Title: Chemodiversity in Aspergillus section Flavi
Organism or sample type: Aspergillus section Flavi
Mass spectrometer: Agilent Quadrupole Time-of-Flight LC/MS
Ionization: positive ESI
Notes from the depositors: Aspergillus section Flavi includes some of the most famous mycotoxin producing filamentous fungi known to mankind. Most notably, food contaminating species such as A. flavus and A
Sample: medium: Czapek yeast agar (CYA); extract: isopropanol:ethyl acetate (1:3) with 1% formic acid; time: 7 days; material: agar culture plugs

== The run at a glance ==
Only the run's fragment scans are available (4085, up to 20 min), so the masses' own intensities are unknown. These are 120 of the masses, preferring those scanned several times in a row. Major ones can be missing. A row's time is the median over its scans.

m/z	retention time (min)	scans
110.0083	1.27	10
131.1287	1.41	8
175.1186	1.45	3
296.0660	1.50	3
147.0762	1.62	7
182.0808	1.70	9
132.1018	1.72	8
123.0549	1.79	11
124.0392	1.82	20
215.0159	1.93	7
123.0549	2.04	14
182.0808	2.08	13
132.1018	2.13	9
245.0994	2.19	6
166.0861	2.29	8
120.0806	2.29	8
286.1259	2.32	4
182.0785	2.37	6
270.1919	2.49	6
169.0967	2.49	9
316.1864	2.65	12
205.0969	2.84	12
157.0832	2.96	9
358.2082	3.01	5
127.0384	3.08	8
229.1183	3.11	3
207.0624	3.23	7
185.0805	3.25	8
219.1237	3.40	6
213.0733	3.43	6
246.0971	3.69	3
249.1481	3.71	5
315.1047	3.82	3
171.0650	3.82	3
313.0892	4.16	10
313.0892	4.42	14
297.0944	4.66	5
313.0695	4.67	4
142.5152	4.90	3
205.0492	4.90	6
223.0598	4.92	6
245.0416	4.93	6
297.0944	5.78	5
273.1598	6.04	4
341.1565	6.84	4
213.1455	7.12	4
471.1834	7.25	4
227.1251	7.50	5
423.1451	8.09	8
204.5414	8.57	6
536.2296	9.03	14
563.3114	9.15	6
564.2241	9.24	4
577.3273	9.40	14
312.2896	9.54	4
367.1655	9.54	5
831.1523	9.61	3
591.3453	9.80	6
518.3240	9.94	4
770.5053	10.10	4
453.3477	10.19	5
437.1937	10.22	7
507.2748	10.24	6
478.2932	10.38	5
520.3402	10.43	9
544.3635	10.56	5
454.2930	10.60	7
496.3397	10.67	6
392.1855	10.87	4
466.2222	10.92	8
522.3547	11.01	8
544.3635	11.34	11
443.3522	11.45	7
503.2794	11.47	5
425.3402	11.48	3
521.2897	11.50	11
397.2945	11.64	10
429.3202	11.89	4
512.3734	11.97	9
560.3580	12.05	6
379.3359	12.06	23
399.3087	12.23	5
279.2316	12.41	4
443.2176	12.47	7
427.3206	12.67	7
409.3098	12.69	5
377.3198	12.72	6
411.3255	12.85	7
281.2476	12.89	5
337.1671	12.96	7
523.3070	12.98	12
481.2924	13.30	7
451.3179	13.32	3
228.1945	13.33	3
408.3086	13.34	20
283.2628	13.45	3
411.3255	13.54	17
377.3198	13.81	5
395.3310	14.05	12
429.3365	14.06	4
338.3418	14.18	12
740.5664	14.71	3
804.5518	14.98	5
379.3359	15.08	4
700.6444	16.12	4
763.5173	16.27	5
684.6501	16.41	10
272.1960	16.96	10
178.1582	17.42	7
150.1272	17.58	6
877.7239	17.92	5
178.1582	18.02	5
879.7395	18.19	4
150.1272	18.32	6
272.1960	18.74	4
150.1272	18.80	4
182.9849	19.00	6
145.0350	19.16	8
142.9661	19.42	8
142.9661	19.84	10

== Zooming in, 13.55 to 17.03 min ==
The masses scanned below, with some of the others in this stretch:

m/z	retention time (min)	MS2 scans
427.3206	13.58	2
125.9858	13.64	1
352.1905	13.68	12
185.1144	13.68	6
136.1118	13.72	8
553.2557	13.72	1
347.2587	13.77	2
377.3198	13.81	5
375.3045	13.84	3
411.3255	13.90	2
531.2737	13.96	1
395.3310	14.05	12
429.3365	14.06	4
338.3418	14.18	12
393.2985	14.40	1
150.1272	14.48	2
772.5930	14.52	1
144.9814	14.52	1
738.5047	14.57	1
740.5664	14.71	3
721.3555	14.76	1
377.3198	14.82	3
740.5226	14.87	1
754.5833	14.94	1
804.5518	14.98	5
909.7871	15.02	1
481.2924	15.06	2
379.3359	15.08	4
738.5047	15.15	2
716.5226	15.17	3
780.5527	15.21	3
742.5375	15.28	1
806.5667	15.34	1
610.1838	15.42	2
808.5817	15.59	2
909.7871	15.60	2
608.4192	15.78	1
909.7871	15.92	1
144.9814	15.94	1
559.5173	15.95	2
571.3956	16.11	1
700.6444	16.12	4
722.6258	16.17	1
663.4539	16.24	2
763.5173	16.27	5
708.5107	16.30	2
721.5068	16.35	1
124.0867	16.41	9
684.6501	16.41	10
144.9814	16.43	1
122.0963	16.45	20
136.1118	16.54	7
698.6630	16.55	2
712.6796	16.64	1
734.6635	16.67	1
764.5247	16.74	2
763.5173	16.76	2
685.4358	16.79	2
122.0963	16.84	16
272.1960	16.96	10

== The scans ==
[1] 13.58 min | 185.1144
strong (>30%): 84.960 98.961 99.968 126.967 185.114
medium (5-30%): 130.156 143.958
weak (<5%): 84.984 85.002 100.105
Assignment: Reads as inorganic or metal-containing ion.

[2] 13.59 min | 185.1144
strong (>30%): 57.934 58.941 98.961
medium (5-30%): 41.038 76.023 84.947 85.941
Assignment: Reads as inorganic or metal-containing ion.

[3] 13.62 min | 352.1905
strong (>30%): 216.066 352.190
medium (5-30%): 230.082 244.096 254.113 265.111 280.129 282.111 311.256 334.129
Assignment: Composition C22H26NO3+; not identified further. A better scan would help confirm this.

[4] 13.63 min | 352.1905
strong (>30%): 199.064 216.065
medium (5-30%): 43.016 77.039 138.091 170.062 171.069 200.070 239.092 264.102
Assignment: Best ion formula, uncertain: C22H26NO3+.

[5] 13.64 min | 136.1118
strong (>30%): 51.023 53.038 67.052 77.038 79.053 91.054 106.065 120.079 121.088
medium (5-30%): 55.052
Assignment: Composition C9H14N+; not identified further. A better scan would help confirm this.
Annotated peaks:
  51.023: C4H3+ (C5H11N lost)
  53.038: C4H5+ (C5H9N lost)
  77.038: C6H5+ (C3H9N lost)
  79.053: C6H7+ (C3H7N lost)
  91.054: C7H7+ (C2H7N lost)
  106.065: C7H8N+ (C2H6 lost)
  121.088: C8H11N+•

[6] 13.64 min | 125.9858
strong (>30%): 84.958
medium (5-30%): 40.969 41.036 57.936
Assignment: Reads as inorganic or metal-containing ion.

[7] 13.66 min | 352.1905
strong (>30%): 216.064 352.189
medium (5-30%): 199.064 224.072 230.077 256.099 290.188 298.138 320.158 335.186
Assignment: Composition C22H26NO3+; not identified further.

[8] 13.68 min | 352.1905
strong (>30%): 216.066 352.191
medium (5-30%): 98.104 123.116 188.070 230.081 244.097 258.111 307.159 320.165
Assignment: Best ion formula, uncertain: C22H26NO3+.

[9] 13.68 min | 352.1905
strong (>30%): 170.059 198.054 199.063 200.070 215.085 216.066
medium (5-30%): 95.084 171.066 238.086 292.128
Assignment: Best ion formula, uncertain: C22H26NO3+.
Annotated peaks:
  170.059: C11H8NO+
  198.054: C12H8NO2+
  199.063: C12H9NO2+•
  200.070: C12H10NO2+
  216.066: C12H10NO3+
  238.086: C15H12NO2+

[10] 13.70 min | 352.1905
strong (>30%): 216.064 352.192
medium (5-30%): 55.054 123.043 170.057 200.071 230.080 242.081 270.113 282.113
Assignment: Composition C22H26NO3+; not identified further.

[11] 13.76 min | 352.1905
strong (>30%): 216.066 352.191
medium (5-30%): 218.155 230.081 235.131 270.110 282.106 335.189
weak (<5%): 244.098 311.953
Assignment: Composition C22H26NO3+; not identified further. A better scan would help confirm this.
Annotated peaks:
  216.066: C12H10NO3+
  230.081: C13H12NO3+
  352.191: precursor

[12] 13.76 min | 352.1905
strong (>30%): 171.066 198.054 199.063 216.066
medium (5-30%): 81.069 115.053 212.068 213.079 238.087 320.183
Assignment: Best ion formula, uncertain: C22H26NO3+.
Annotated peaks:
  81.069: C6H9+
  115.053: C9H7+
  198.054: C12H8NO2+
  199.063: C12H9NO2+•
  213.079: C13H11NO2+•
  216.066: C12H10NO3+

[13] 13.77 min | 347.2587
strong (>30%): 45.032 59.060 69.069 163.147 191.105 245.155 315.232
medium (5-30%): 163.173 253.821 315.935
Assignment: Composition C22H35O3+; not identified further. A better scan would help confirm this.

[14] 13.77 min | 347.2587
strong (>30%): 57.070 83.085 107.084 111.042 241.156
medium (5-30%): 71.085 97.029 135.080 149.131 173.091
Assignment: Best ion formula, uncertain: C22H35O3+. A better scan would help confirm this.
Annotated peaks:
  57.070: C4H9+
  71.085: C5H11+
  83.085: C6H11+
  97.029: C5H5O2+
  135.080: C9H11O+
  149.131: C11H17+

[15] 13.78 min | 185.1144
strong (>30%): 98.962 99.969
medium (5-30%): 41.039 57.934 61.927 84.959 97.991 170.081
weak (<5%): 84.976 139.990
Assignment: Reads as inorganic or metal-containing ion.

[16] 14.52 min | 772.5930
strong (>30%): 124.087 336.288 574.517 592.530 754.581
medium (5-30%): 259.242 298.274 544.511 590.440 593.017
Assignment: Likely the lipid HexCer 37:2;O4 (C43H81NO10, [M+H]+).
Annotated peaks:
  259.242: C19H31+
  298.274: C18H36NO2+
  336.288: C21H38NO2+
  574.517: C37H68NO3+
  592.530: C37H70NO4+
  754.581: C43H80NO9+ (H2O lost)

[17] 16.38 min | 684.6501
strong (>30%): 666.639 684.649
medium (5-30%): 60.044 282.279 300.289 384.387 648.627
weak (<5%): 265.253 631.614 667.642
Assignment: A weak lead: Cer 42:0;O4, C42H85NO5, [M+H]+.
Annotated peaks:
  60.044: C2H6NO+
  282.279: C18H36NO+
  300.289: C18H38NO2+
  648.627: C42H82NO3+ (2 H2O lost)
  666.639: C42H84NO4+ (H2O lost)
  684.649: precursor

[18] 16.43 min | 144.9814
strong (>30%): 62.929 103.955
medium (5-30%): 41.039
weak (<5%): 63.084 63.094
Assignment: Best ion formula, uncertain: C2H7ClO3P+. Some main peaks are unassigned, so the spectrum may be mixed.

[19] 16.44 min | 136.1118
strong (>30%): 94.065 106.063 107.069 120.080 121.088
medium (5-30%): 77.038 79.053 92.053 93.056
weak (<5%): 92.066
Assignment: Composition C9H14N+; not identified further.
Annotated peaks:
  77.038: C6H5+ (C3H9N lost)
  79.053: C6H7+ (C3H7N lost)
  93.056: C6H7N+•
  94.065: C6H8N+ (C3H6 lost)
  120.080: C8H10N+ (CH4 lost)
  121.088: C8H11N+•

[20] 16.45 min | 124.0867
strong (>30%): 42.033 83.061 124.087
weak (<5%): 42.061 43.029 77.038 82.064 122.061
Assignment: Composition C6H10N3+; not identified further.
Annotated peaks:
  42.033: C2H4N+ (C4H6N2 lost)
  83.061: C4H7N2+ (C2H3N lost)
  124.087: precursor

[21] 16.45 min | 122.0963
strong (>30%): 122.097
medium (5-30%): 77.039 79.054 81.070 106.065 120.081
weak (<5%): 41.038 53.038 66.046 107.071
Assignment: Composition C8H12N+; not identified further. Likely class: Pyridines and derivatives.
Annotated peaks:
  41.038: C3H5+ (C5H7N lost)
  53.038: C4H5+ (C4H7N lost)
  77.039: C6H5+ (C2H7N lost)
  79.054: C6H7+ (C2H5N lost)
  81.070: C6H9+ (C2H3N lost)
  106.065: C7H8N+ (CH4 lost)
  122.097: precursor

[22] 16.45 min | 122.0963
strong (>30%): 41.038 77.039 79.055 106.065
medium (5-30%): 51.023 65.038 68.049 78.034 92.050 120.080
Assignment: Ion C8H12N+, likely [M+H]+ of C8H11N; structure open. Likely class: Pyridines and derivatives.
Annotated peaks:
  41.038: C3H5+ (C5H7N lost)
  51.023: C4H3+ (C4H9N lost)
  65.038: C5H5+ (C3H7N lost)
  68.049: C4H6N+ (C4H6 lost)
  77.039: C6H5+ (C2H7N lost)
  78.034: C5H4N+ (C3H8 lost)
  79.055: C6H7+ (C2H5N lost)
  92.050: C6H6N+ (C2H6 lost)
  106.065: C7H8N+ (CH4 lost)
Chance of each structure for C8H11N [M+H]+:
  2,4,6-Trimethylpyridine, Cc1cc(C)nc(C)c1 (0.28)
  2,3,6-trimethylpyridine, Cc1ccc(C)c(C)n1 (0.06)
  2,3,5-Trimethylpyridine, Cc1cnc(C)c(C)c1 (0.04)
  other (0.62)

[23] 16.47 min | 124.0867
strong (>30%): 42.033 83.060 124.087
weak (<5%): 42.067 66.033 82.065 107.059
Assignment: Composition C6H10N3+; not identified further.
Annotated peaks:
  42.033: C2H4N+ (C4H6N2 lost)
  83.060: C4H7N2+ (C2H3N lost)
  124.087: precursor

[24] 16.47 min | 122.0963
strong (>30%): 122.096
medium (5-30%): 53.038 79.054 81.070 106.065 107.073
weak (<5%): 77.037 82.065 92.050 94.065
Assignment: Composition C8H12N+; not identified further. Likely class: Pyridines and derivatives.
Annotated peaks:
  53.038: C4H5+ (C4H7N lost)
  79.054: C6H7+ (C2H5N lost)
  81.070: C6H9+ (C2H3N lost)
  82.065: C5H8N+ (C3H4 lost)
  92.050: C6H6N+ (C2H6 lost)
  94.065: C6H8N+ (C2H4 lost)
  106.065: C7H8N+ (CH4 lost)
  107.073: C7H9N+•
  122.096: precursor

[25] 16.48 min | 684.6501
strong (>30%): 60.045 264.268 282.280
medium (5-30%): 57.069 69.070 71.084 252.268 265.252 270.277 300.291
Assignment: Ion C42H86NO5+, likely [M+H]+ of C42H85NO5; structure open. Likely class: Sphingolipids.
Annotated peaks:
  57.069: C4H9+
  60.045: C2H6NO+
  69.070: C5H9+
  252.268: C17H34N+
  264.268: C18H34N+
  265.252: C18H33O+
  282.280: C18H36NO+

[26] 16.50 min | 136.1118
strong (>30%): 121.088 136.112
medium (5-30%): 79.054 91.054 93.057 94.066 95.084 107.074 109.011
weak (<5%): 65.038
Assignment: Composition C9H14N+; not identified further.
Annotated peaks:
  79.054: C6H7+ (C3H7N lost)
  91.054: C7H7+ (C2H7N lost)
  93.057: C6H7N+•
  121.088: C8H11N+•
  136.112: precursor

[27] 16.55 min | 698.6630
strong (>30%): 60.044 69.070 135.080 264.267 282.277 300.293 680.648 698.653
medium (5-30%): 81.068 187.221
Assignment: By mass alone: 135.080 C9H11O+, 60.044 C2H6NO+.

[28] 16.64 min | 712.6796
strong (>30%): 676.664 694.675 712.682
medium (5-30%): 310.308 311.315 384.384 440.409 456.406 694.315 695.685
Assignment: Best ion formula, uncertain: C44H90NO5+.

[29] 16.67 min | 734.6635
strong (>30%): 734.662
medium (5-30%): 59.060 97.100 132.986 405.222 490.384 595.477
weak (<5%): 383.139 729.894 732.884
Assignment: Composition C44H89NNaO5+; not identified further. This ion alone may not settle the call.

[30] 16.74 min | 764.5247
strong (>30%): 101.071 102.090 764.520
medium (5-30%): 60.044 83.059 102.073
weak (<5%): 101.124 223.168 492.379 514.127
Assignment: By mass alone: 101.071 C4H9N2O+, 60.044 C2H6NO+.

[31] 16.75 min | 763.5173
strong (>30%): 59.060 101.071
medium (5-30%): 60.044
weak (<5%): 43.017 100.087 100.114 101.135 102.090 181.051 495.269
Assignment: By mass alone: 101.071 C4H9N2O+, 60.044 C2H6NO+, 59.060 C2H7N2+.

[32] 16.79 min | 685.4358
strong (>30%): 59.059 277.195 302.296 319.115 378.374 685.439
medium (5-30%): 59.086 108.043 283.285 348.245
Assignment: Best ion formula, uncertain: C42H63NaO4P+. This ion alone may not settle the call.

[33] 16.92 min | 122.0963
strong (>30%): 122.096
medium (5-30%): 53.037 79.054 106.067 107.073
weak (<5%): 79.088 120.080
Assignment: Ion C8H12N+, likely [M+H]+ of C8H11N; structure open. Likely class: Pyridines and derivatives.
Annotated peaks:
  79.054: C6H7+ (C2H5N lost)
  107.073: C7H9N+•
  122.096: precursor
Chance of each structure for C8H11N [M+H]+:
  2,4,6-Trimethylpyridine, Cc1cc(C)nc(C)c1 (0.48)
  2,3,6-trimethylpyridine, Cc1ccc(C)c(C)n1 (0.06)
  other (0.46)

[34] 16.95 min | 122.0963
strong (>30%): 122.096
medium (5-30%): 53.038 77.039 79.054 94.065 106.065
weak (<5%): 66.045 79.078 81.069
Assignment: Composition C8H12N+; not identified further. Likely class: Pyridines and derivatives.
Annotated peaks:
  53.038: C4H5+ (C4H7N lost)
  77.039: C6H5+ (C2H7N lost)
  79.054: C6H7+ (C2H5N lost)
  81.069: C6H9+ (C2H3N lost)
  94.065: C6H8N+ (C2H4 lost)
  106.065: C7H8N+ (CH4 lost)
  122.096: precursor

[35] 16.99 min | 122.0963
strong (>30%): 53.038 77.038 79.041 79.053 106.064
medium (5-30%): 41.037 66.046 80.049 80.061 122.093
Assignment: Composition C8H12N+; not identified further. Likely class: Pyridines and derivatives.
Annotated peaks:
  53.038: C4H5+ (C4H7N lost)
  77.038: C6H5+ (C2H7N lost)
  79.041: C5H5N+•
  79.053: C6H7+ (C2H5N lost)
  80.049: C5H6N+ (C3H6 lost)
  106.064: C7H8N+ (CH4 lost)

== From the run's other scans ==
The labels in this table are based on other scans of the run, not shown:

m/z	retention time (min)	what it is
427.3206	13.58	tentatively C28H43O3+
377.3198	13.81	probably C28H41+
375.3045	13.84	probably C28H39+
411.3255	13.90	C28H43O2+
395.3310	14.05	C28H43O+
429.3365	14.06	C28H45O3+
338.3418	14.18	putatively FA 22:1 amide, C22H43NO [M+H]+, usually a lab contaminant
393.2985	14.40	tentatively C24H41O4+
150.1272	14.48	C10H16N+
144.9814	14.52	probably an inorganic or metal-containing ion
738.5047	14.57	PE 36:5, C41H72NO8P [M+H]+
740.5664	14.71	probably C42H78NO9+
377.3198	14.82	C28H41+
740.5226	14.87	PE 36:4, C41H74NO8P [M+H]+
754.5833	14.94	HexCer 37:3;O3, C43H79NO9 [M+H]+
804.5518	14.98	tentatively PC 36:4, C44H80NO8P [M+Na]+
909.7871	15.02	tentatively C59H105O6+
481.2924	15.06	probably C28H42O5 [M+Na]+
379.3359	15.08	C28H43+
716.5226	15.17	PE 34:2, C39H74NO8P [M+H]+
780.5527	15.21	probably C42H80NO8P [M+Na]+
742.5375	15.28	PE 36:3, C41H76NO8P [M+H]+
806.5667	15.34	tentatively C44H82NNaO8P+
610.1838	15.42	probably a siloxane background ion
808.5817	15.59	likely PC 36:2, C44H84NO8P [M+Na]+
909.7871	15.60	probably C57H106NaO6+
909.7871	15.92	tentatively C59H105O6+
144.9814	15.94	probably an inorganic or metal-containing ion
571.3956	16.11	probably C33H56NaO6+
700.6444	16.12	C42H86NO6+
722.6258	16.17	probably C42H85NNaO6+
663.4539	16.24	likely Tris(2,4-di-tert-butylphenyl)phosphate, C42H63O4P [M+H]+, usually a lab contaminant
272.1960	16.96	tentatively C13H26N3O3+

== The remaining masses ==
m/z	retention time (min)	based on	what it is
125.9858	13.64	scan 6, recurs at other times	probably an inorganic or metal-containing ion (perhaps background, or a peak's tail)
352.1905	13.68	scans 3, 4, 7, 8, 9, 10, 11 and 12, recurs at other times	probably C22H26NO3+ (perhaps background, or a peak's tail)
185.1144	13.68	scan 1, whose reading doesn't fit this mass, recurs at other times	not assigned (perhaps background, or a peak's tail)
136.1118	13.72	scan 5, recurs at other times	probably C9H14N+ (perhaps background, or a peak's tail)
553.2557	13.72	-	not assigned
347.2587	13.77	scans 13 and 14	probably C22H35O3+
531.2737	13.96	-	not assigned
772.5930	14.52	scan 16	likely HexCer 37:2;O4, C43H81NO10 [M+H]+
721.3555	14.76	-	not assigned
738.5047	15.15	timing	probably [M+Na]+ of the molecule that gives 716.5226 (PE 34:2)
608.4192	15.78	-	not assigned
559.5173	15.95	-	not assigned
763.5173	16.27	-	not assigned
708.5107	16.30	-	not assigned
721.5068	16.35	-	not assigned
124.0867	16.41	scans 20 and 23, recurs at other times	C6H10N3+ (perhaps background, or a peak's tail)
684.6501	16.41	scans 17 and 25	tentatively Cer 42:0;O4, C42H85NO5 [M+H]+
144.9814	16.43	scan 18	tentatively C2H7ClO3P+ (the spectrum may be mixed)
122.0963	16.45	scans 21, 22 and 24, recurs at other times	probably C8H11N [M+H]+ (perhaps background, or a peak's tail)
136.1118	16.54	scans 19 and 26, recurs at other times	C9H14N+ (perhaps background, or a peak's tail)
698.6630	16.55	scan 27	not assigned
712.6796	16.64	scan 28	tentatively C44H90NO5+
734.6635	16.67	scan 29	probably C44H89NNaO5+
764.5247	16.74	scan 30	not assigned
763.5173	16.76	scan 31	not assigned
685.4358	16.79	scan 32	tentatively C42H63NaO4P+
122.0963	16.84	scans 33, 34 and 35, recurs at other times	probably C8H11N [M+H]+ (perhaps background, or a peak's tail)

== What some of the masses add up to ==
- At 15.17 min, 2 masses probably come from one molecule, PE 34:2 (C39H74NO8P): 716.5226 [M+H]+ and 738.5047 [M+Na]+.